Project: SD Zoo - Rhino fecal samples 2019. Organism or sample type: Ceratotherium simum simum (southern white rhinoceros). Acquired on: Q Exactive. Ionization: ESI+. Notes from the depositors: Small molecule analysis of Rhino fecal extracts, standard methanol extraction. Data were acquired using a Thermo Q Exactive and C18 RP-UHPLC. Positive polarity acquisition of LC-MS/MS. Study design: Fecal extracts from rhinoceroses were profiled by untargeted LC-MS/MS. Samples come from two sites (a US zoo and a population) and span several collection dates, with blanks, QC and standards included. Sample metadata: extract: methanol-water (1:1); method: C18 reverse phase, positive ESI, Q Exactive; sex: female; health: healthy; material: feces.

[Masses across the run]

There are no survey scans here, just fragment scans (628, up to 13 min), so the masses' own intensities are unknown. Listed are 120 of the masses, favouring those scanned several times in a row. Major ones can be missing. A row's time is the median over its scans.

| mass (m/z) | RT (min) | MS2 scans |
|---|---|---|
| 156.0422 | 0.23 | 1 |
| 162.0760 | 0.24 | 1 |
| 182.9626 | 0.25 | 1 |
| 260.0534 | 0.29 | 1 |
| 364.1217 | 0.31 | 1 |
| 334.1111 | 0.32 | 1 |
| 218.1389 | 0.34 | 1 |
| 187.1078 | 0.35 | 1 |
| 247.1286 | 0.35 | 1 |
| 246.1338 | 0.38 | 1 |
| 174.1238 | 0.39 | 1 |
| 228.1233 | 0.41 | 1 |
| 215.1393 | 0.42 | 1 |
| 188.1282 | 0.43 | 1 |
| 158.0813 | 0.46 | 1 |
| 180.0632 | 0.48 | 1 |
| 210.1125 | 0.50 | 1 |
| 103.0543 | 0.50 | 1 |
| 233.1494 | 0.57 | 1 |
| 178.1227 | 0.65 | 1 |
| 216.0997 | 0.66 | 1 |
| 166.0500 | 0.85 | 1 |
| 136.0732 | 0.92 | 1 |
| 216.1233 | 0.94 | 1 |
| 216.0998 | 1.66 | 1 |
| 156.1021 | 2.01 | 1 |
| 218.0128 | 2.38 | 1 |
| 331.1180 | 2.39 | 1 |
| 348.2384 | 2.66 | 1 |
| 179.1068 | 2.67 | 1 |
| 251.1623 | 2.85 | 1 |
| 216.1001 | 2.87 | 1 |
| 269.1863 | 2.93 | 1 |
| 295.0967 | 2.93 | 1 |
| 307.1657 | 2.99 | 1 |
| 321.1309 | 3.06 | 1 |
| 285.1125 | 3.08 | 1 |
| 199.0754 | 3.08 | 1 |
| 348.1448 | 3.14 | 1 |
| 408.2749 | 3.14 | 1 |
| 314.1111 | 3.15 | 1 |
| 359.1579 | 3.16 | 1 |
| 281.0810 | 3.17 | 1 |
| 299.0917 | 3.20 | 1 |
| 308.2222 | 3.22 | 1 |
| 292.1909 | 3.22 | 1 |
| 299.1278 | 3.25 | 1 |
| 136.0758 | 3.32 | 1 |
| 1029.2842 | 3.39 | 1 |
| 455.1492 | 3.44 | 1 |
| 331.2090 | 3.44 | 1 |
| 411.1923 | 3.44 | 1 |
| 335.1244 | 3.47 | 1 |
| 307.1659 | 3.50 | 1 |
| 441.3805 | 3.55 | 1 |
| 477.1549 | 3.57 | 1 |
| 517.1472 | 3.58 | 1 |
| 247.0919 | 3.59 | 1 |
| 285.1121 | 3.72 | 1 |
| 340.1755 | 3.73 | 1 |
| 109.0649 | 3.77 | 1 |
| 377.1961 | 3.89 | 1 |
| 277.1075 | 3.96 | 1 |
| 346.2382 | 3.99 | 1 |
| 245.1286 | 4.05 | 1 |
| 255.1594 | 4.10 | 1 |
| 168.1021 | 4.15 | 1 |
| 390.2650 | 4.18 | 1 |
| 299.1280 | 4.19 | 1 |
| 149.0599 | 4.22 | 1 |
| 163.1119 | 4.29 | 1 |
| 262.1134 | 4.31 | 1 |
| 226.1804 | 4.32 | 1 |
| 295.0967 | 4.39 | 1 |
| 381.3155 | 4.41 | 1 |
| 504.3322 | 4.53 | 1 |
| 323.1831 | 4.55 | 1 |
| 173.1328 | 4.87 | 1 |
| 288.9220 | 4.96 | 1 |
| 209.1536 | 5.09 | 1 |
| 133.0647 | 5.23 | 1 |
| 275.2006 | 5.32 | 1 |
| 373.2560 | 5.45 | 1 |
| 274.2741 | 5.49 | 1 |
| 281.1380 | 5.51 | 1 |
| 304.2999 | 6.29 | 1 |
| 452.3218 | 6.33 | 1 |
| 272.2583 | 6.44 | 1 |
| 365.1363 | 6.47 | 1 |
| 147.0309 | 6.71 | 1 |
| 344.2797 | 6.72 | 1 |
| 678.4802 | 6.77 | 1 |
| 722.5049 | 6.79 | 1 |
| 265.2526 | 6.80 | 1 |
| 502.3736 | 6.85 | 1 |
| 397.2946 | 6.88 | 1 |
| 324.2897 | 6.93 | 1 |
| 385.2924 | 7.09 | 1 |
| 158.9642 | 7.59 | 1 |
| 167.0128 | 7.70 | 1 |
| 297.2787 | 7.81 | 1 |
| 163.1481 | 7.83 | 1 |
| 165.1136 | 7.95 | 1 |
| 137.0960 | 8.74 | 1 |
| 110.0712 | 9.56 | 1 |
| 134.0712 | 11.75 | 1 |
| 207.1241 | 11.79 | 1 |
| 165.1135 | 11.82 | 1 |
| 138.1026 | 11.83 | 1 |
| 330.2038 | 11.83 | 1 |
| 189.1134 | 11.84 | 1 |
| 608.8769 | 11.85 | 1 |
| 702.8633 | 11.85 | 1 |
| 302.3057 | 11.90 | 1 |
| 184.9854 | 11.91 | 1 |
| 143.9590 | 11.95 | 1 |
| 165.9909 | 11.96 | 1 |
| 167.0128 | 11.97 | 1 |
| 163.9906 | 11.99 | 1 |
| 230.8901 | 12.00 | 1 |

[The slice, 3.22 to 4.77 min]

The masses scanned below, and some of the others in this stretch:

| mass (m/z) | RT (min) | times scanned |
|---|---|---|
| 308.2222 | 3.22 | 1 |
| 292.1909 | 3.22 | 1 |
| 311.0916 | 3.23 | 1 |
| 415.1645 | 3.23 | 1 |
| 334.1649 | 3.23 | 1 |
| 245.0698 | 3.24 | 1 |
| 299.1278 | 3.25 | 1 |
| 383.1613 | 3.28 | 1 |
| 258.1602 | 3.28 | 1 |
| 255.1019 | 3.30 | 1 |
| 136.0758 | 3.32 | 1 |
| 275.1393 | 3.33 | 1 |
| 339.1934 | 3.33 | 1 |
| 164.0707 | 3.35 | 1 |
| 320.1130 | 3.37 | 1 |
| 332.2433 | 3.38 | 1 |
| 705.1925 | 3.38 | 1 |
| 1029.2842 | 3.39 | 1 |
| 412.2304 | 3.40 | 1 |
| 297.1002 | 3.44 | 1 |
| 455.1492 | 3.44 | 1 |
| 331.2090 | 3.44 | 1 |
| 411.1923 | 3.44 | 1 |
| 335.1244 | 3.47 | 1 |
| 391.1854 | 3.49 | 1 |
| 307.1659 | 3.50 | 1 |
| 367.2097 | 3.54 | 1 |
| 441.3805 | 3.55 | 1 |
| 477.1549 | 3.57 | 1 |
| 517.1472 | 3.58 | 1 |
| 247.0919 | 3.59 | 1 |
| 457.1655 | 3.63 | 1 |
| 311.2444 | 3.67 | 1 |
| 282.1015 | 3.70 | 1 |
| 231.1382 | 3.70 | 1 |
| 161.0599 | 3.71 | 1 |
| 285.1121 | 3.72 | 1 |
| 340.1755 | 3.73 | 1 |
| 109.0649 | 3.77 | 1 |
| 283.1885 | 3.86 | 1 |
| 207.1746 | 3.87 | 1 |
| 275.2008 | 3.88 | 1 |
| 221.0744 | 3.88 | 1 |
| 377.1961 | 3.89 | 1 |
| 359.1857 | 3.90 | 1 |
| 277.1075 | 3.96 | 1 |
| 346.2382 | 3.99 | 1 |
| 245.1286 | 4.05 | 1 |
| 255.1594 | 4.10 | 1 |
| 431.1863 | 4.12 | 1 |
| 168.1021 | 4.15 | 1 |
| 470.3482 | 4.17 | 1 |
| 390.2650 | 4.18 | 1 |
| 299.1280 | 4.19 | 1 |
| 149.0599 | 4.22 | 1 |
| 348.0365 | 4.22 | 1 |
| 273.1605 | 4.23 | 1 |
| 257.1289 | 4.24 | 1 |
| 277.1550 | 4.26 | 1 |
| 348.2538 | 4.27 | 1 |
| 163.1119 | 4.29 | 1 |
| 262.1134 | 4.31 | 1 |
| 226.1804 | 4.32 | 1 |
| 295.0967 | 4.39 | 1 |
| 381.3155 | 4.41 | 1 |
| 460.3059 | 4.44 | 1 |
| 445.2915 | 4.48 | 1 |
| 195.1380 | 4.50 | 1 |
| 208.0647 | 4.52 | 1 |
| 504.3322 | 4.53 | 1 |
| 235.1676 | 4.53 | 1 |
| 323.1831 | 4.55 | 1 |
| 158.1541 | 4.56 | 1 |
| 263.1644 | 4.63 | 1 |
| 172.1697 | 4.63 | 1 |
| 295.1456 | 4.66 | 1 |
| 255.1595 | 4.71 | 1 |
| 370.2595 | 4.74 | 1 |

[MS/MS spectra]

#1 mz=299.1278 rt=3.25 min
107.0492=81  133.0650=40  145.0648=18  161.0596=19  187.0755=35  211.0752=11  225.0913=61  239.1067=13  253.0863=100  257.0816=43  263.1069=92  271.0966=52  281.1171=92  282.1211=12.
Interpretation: Composition C18H19O4+; not identified further. Estimated probability 1.00.
Peak formulas, by exact mass: 107.0492 C7H7O+ | 133.0650 C9H9O+ | 145.0648 C10H9O+ | 161.0596 C10H9O2+ | 187.0755 C12H11O2+ | 211.0752 C14H11O2+ | 225.0913 C15H13O2+ | 239.1067 C16H15O2+ | 253.0863 C16H13O3+ | 257.0816 C15H13O4+ | 263.1069 C18H15O2+ | 271.0966 C16H15O4+ | 281.1171 C18H17O3+

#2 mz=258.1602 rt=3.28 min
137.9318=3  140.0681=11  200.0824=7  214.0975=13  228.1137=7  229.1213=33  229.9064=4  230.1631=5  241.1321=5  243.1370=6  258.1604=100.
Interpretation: C15H20N3O+; most likely C15H19N3O as [M+H]+. No structure assigned. Estimated probability 0.90.
Peak formulas, by exact mass: 200.0824 C11H10N3O+ | 214.0975 C12H12N3O+ | 228.1137 C13H14N3O+ | 229.1213 C13H15N3O+• | 243.1370 C14H17N3O+• | 258.1604 precursor

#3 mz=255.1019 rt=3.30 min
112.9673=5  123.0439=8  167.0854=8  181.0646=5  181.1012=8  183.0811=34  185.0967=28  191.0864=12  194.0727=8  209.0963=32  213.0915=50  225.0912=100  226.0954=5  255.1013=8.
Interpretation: C16H15O3+; most likely C16H14O3 as [M+H]+. No structure assigned. Estimated probability 0.92.
Peak formulas, by exact mass: 123.0439 C7H7O2+ | 167.0854 C13H11+ | 181.0646 C13H9O+ | 181.1012 C14H13+ | 183.0811 C13H11O+ | 185.0967 C13H13O+ | 191.0864 C15H11+ | 209.0963 C15H13O+ | 213.0915 C14H13O2+ | 225.0912 C15H13O2+ | 255.1013 precursor

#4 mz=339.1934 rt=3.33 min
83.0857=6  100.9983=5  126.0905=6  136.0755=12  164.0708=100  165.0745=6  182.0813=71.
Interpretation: Small ions: 136.0755 C8H10NO+, 83.0857 C6H11+.

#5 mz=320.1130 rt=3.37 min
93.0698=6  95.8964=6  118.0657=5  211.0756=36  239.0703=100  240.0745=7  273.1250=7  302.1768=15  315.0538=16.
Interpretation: C16H18NO6+; most likely C16H14O6 as [M+NH4]+. No structure assigned. Estimated probability 0.94.
Peak formulas, by exact mass: 93.0698 C7H9+ | 211.0756 C14H11O2+ | 239.0703 C15H11O3+

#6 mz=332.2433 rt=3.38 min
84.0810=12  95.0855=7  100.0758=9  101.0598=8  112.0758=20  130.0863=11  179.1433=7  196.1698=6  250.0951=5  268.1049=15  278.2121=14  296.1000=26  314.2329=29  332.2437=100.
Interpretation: C17H34NO5+; most likely C17H33NO5 as [M+H]+. No structure assigned. Estimated probability 0.97.
Peak formulas, by exact mass: 84.0810 C5H10N+ | 95.0855 C7H11+ | 100.0758 C5H10NO+ | 101.0598 C5H9O2+ | 112.0758 C6H10NO+ | 130.0863 C6H12NO2+ | 179.1433 C12H19O+ | 196.1698 C12H22NO+ | 278.2121 C17H28NO2+ | 314.2329 C17H32NO4+ | 332.2437 precursor
Chance of each structure for C17H33NO5 [M+H]+: O=C(O)CCCCCCCCCC(O)CNCCCCC(=O)O (in silico) (0.11) | something else (0.89)

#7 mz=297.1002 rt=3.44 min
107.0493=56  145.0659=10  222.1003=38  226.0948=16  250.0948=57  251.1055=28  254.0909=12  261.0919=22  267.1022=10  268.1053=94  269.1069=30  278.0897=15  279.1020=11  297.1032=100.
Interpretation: Small ions: 107.0493 C7H7O+.

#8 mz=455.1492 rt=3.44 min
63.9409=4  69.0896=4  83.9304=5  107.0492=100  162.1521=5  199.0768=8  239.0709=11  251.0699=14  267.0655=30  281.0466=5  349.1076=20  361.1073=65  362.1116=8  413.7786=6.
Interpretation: C28H23O6+; most likely C28H22O6 as [M+H]+. No structure assigned. Estimated probability 0.99.
Peak formulas, by exact mass: 107.0492 C7H7O+ | 239.0709 C15H11O3+ | 251.0699 C16H11O3+ | 267.0655 C16H11O4+ | 349.1076 C21H17O5+ | 361.1073 C22H17O5+
Chance of each structure for C28H22O6 [M+H]+: Ampelopsin F, Oc1ccc(C2c3c(O)cc(O)cc3C3c4c(O)cc(O)cc4C2C3c2ccc(O)cc2)cc1 (0.36) | Oc1ccc(CC2=C(c3cc(O)cc(O)c3)C(c3ccc(O)cc3)c3c(O)cc(O)cc32)cc1 (0.19) | Pallidol, Oc1ccc(C2c3c(O)cc(O)cc3C3C(c4ccc(O)cc4)c4c(O)cc(O)cc4C23)cc1 (0.17) | Ampelopsin D, Oc1ccc(C=C2c3cc(O)cc(O)c3C(c3cc(O)cc(O)c3)C2c2ccc(O)cc2)cc1 (0.05) | Oc1ccc(C2c3cc(O)cc(O)c3C3C(c4ccc(O)cc4)c4cc(O)cc(O)c4C23)cc1 (0.03) | something else (0.20)

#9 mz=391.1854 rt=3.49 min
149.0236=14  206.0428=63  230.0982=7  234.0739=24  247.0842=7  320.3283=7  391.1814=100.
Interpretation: Candidate ion formulas, none certain: C16H33NaO7P+, score 0.14.

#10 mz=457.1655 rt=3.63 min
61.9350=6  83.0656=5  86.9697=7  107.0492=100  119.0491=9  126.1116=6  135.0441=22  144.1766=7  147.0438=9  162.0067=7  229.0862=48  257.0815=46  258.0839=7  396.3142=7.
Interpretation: C28H25O6+; most likely C28H24O6 as [M+H]+. No structure assigned. Estimated probability 0.94.
Peak formulas, by exact mass: 107.0492 C7H7O+ | 119.0491 C8H7O+ | 135.0441 C8H7O2+ | 147.0438 C9H7O2+ | 229.0862 C14H13O3+ | 257.0815 C15H13O4+

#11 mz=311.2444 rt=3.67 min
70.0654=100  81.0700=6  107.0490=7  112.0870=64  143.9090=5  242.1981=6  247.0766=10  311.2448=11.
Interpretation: Candidate ion formulas, none certain: C16H31N4O2+, score 0.70. The first would be C16H30N4O2 as [M+H]+. Under C16H31N4O2+: peaks explained: 112.0870 C5H10N3+, 107.0490 C7H7O+, 81.0700 C6H9+, 70.0654 C4H8N+.

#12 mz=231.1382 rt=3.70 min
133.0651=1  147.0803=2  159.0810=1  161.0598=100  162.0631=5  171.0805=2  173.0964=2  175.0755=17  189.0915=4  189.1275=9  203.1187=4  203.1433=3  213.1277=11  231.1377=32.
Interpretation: Composition C15H19O2+; not identified further. Estimated probability 1.00.
Peak formulas, by exact mass: 161.0598 C10H9O2+ | 175.0755 C11H11O2+ | 189.0915 C12H13O2+ | 189.1275 C13H17O+ | 213.1277 C15H17O+ | 231.1377 precursor

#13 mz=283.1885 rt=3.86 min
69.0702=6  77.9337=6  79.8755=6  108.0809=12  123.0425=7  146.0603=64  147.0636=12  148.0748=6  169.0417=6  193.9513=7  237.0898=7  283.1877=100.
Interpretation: Small ions: 108.0809 C7H10N+, 69.0702 C5H9+.

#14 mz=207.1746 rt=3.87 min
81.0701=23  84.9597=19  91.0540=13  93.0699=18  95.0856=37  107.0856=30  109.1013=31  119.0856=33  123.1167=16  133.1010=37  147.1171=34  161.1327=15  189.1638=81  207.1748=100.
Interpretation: Composition C14H23O+; not identified further. Estimated probability 1.00.
Peak formulas, by exact mass: 81.0701 C6H9+ | 91.0540 C7H7+ | 93.0699 C7H9+ | 95.0856 C7H11+ | 107.0856 C8H11+ | 109.1013 C8H13+ | 119.0856 C9H11+ | 123.1167 C9H15+ | 133.1010 C10H13+ | 147.1171 C11H15+ | 161.1327 C12H17+ | 189.1638 C14H21+ | 207.1748 precursor

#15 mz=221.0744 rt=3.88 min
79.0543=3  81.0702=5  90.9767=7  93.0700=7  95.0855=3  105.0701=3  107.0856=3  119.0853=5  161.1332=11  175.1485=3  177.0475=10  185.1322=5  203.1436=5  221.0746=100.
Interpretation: Ion formula probably C11H13N2OS+. Estimated probability 0.51.
Peak formulas, by exact mass: 79.0543 C6H7+ | 81.0702 C6H9+ | 93.0700 C7H9+ | 95.0855 C7H11+ | 105.0701 C8H9+ | 107.0856 C8H11+ | 119.0853 C9H11+ | 177.0475 C9H9N2S+ | 221.0746 precursor

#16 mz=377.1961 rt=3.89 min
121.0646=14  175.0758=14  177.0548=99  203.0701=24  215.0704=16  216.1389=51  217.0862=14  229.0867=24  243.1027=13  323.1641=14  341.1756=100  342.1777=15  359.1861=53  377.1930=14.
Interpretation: Composition C21H29O6+; not identified further. Estimated probability 0.99.
Peak formulas, by exact mass: 121.0646 C8H9O+ | 175.0758 C11H11O2+ | 177.0548 C10H9O3+ | 203.0701 C12H11O3+ | 215.0704 C13H11O3+ | 217.0862 C13H13O3+ | 229.0867 C14H13O3+ | 243.1027 C15H15O3+ | 323.1641 C21H23O3+ | 341.1756 C21H25O4+ | 359.1861 C21H27O5+ | 377.1930 precursor

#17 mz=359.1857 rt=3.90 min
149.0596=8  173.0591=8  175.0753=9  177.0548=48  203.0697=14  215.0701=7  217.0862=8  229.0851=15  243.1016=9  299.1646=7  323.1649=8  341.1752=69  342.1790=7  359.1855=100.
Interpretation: Composition C21H27O5+; not identified further. Estimated probability 1.00.
Peak formulas, by exact mass: 149.0596 C9H9O2+ | 173.0591 C11H9O2+ | 175.0753 C11H11O2+ | 177.0548 C10H9O3+ | 203.0697 C12H11O3+ | 215.0701 C13H11O3+ | 217.0862 C13H13O3+ | 243.1016 C15H15O3+ | 299.1646 C19H23O3+ | 323.1649 C21H23O3+ | 341.1752 C21H25O4+ | 359.1855 precursor

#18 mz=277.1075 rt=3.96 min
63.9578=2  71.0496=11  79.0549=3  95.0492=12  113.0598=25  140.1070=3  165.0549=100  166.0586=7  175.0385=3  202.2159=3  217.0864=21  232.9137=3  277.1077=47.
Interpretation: C15H17O5+; most likely C15H16O5 as [M+H]+. No structure assigned. Estimated probability 0.72.
Peak formulas, by exact mass: 71.0496 C4H7O+ | 95.0492 C6H7O+ | 113.0598 C6H9O2+ | 165.0549 C9H9O3+ | 217.0864 C13H13O3+ | 277.1077 precursor

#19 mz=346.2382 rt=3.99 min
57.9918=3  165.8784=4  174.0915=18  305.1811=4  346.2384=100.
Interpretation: Ion formula probably C21H32NO3+. Estimated probability 0.68.
Peak formulas, by exact mass: 57.9918 CNO2+ | 174.0915 C11H12NO+ | 346.2384 precursor

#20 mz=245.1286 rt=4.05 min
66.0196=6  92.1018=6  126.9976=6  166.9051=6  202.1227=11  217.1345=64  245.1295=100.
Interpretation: C14H17N2O2+; most likely C14H16N2O2 as [M+H]+. No structure assigned. Estimated probability 0.87.
Peak formulas, by exact mass: 202.1227 C13H16NO+ | 217.1345 C13H17N2O+ | 245.1295 precursor

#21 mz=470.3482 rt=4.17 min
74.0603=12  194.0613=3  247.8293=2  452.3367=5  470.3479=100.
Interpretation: Ion formula probably C26H48NO6+. Estimated probability 0.59.
Peak formulas, by exact mass: 74.0603 C3H8NO+ | 452.3367 C26H46NO5+ | 470.3479 precursor
Chance of each structure for C26H47NO6 [M+H]+: CC=CCCCCCCCC[N+](CCCCC(=O)[O-])(CCCCC(=O)O)CCCCC(=O)O (0.07) | CCCCCCC=CCCC[N+](CCCCC(=O)[O-])(CCCCC(=O)O)CCCCC(=O)O (0.03) | something else (0.90)

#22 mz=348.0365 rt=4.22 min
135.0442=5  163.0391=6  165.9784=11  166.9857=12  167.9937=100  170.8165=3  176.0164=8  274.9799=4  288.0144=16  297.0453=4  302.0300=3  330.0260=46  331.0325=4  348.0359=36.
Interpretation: Precursor loses H2O to 330.0260, C2H4O2 to 288.0144. Candidate ion formulas, none certain: C16H14NO4S2+, score 0.30.

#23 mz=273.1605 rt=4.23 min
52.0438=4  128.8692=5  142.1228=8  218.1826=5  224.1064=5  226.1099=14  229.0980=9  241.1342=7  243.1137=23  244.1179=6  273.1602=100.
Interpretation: Precursor loses CH4O to 241.1342. Candidate ion formulas, none certain: C16H21N2O2+, score 0.50.

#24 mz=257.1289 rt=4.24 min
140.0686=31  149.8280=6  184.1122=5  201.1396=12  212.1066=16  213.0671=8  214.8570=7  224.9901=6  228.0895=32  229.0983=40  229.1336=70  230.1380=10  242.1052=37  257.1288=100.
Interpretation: Composition C15H17N2O2+; not identified further. Estimated probability 1.00.
Peak formulas, by exact mass: 184.1122 C13H14N+ | 201.1396 C13H17N2+ | 212.1066 C14H14NO+ | 213.0671 C12H9N2O2+ | 228.0895 C13H12N2O2+• | 229.0983 C13H13N2O2+ | 229.1336 C14H17N2O+ | 242.1052 C14H14N2O2+• | 257.1288 precursor

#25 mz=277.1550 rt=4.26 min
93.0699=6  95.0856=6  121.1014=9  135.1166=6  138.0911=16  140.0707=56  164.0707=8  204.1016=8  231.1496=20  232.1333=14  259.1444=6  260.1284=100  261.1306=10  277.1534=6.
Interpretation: Composition C15H21N2O3+; not identified further. Estimated probability 0.99.
Peak formulas, by exact mass: 93.0699 C7H9+ | 95.0856 C7H11+ | 121.1014 C9H13+ | 135.1166 C10H15+ | 138.0911 C8H12NO+ | 140.0707 C7H10NO2+ | 164.0707 C9H10NO2+ | 204.1016 C12H14NO2+ | 231.1496 C14H19N2O+ | 232.1333 C14H18NO2+ | 259.1444 C15H19N2O2+ | 260.1284 C15H18NO3+ | 277.1534 precursor

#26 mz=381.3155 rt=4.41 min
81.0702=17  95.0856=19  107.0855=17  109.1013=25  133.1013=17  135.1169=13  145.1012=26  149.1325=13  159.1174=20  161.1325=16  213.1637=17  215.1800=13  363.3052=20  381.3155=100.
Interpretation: Composition C27H41O+; not identified further. Estimated probability 1.00.
Peak formulas, by exact mass: 81.0702 C6H9+ | 95.0856 C7H11+ | 107.0855 C8H11+ | 109.1013 C8H13+ | 133.1013 C10H13+ | 135.1169 C10H15+ | 145.1012 C11H13+ | 149.1325 C11H17+ | 159.1174 C12H15+ | 161.1325 C12H17+ | 213.1637 C16H21+ | 215.1800 C16H23+ | 363.3052 C27H39+ | 381.3155 precursor

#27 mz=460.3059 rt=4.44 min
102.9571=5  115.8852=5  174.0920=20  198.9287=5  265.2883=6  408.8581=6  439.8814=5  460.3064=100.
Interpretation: Ion formula probably C27H42NO5+. Estimated probability 0.67.
Peak formulas, by exact mass: 174.0920 C11H12NO+ | 265.2883 C19H37+ | 460.3064 precursor

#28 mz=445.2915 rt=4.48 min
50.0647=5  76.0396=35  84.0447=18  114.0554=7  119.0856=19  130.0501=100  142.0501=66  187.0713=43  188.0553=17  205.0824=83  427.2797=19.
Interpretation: C22H41N2O7+; most likely C22H40N2O7 as [M+H]+. No structure assigned. Estimated probability 0.98.
Peak formulas, by exact mass: 76.0396 C2H6NO2+ | 84.0447 C4H6NO+ | 114.0554 C5H8NO2+ | 119.0856 C9H11+ | 130.0501 C5H8NO3+ | 142.0501 C6H8NO3+ | 187.0713 C7H11N2O4+ | 188.0553 C7H10NO5+ | 205.0824 C7H13N2O5+ | 427.2797 C22H39N2O6+

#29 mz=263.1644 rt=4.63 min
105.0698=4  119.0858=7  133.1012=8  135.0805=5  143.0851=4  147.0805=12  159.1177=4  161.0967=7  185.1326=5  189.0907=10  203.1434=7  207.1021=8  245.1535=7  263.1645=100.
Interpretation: Composition C16H23O3+; not identified further. Estimated probability 1.00.
Peak formulas, by exact mass: 105.0698 C8H9+ | 119.0858 C9H11+ | 133.1012 C10H13+ | 135.0805 C9H11O+ | 143.0851 C11H11+ | 147.0805 C10H11O+ | 159.1177 C12H15+ | 161.0967 C11H13O+ | 185.1326 C14H17+ | 189.0907 C12H13O2+ | 203.1434 C14H19O+ | 207.1021 C12H15O3+ | 245.1535 C16H21O2+ | 263.1645 precursor

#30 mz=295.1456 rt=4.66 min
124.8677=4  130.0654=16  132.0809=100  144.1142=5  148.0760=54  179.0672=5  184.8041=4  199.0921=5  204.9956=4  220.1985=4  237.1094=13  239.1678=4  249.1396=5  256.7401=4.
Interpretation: Ion formula probably C18H19N2O2+. Estimated probability 0.66.
Peak formulas, by exact mass: 130.0654 C9H8N+ | 132.0809 C9H10N+ | 148.0760 C9H10NO+ | 249.1396 C17H17N2+

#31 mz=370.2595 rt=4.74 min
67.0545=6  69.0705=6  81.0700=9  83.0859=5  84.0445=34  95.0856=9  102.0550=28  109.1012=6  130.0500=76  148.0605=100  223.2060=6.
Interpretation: C20H36NO5+; most likely C20H35NO5 as [M+H]+. No structure assigned. Estimated probability 0.96.
Peak formulas, by exact mass: 67.0545 C5H7+ | 69.0705 C5H9+ | 81.0700 C6H9+ | 83.0859 C6H11+ | 84.0445 C4H6NO+ | 95.0856 C7H11+ | 102.0550 C4H8NO2+ | 109.1012 C8H13+ | 130.0500 C5H8NO3+ | 148.0605 C5H10NO4+ | 223.2060 C15H27O+

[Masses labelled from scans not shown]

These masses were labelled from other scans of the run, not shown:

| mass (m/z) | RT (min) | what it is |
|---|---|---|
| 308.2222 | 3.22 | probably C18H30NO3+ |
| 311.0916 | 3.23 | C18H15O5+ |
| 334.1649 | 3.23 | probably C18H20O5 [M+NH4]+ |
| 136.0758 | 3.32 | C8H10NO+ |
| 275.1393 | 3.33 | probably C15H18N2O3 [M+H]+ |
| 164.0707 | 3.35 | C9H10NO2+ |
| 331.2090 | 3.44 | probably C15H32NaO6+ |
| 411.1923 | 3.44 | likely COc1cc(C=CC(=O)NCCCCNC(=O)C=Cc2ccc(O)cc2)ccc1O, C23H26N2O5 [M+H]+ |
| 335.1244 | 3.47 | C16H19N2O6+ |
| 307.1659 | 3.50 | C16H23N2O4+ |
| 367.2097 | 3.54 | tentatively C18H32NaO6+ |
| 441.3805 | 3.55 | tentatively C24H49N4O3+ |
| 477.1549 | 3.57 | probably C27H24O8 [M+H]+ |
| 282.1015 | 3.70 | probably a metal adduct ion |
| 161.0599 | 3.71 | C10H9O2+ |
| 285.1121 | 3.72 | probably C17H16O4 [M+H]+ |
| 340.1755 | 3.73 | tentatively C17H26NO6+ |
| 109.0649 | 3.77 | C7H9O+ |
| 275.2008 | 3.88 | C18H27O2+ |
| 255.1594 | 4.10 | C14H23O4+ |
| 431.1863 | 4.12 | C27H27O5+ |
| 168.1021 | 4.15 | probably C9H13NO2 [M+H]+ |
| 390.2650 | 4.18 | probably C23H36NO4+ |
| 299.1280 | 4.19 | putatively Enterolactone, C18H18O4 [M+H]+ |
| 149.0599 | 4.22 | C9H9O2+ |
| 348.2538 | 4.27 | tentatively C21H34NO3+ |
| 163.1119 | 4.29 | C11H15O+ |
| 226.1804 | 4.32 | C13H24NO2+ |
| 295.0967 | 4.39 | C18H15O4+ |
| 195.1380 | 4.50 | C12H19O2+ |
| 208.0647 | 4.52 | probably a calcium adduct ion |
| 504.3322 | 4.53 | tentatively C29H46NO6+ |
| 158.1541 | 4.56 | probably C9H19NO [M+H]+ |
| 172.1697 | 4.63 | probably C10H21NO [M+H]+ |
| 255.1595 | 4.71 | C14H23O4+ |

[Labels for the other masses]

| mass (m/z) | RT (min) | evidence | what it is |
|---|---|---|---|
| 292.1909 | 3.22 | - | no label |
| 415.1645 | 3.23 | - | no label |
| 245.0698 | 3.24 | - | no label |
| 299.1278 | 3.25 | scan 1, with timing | probably [M+H-H2O]+ of the molecule that gives 334.1649 (C18H20O5) |
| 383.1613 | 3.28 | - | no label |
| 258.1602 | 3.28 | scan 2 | probably C15H19N3O [M+H]+ |
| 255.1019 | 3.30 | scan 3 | probably C16H14O3 [M+H]+ |
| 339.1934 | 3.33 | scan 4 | no label |
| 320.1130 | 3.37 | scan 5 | probably C16H14O6 [M+NH4]+ |
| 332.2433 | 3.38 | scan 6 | probably C17H33NO5 [M+H]+ |
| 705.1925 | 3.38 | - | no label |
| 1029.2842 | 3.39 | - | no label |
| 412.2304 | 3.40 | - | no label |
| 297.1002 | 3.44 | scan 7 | no label |
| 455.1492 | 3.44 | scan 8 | probably C28H22O6 [M+H]+ |
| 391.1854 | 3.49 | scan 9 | no label |
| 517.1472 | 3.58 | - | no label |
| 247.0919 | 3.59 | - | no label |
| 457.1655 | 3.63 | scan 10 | probably C28H24O6 [M+H]+ |
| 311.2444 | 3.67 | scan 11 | no label |
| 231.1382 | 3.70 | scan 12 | C15H19O2+ |
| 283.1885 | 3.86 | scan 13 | no label |
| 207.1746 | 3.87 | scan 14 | C14H23O+ |
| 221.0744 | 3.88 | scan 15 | tentatively C11H13N2OS+ |
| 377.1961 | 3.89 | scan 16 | C21H29O6+ |
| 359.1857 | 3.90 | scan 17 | C21H27O5+ |
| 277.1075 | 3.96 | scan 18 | probably C15H16O5 [M+H]+ |
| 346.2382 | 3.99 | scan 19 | tentatively C21H32NO3+ |
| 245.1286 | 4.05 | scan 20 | probably C14H16N2O2 [M+H]+ |
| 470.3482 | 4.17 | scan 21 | tentatively C26H48NO6+ |
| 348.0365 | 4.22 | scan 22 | no label |
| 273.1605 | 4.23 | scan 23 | no label |
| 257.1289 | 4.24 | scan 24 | C15H17N2O2+ |
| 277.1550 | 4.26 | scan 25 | C15H21N2O3+ |
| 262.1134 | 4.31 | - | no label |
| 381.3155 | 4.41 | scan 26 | C27H41O+ |
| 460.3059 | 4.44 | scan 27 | tentatively C27H42NO5+ |
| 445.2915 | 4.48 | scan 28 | probably C22H40N2O7 [M+H]+ |
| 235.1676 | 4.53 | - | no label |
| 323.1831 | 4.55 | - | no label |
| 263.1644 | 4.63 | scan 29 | C16H23O3+ |
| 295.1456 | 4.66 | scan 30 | tentatively C18H19N2O2+ |
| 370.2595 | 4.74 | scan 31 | probably C20H35NO5 [M+H]+ |

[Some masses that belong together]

- At 3.23 min, 2 masses probably come from one molecule, C18H20O5: 334.1649 [M+NH4]+ and 299.1278 [M+H-H2O]+.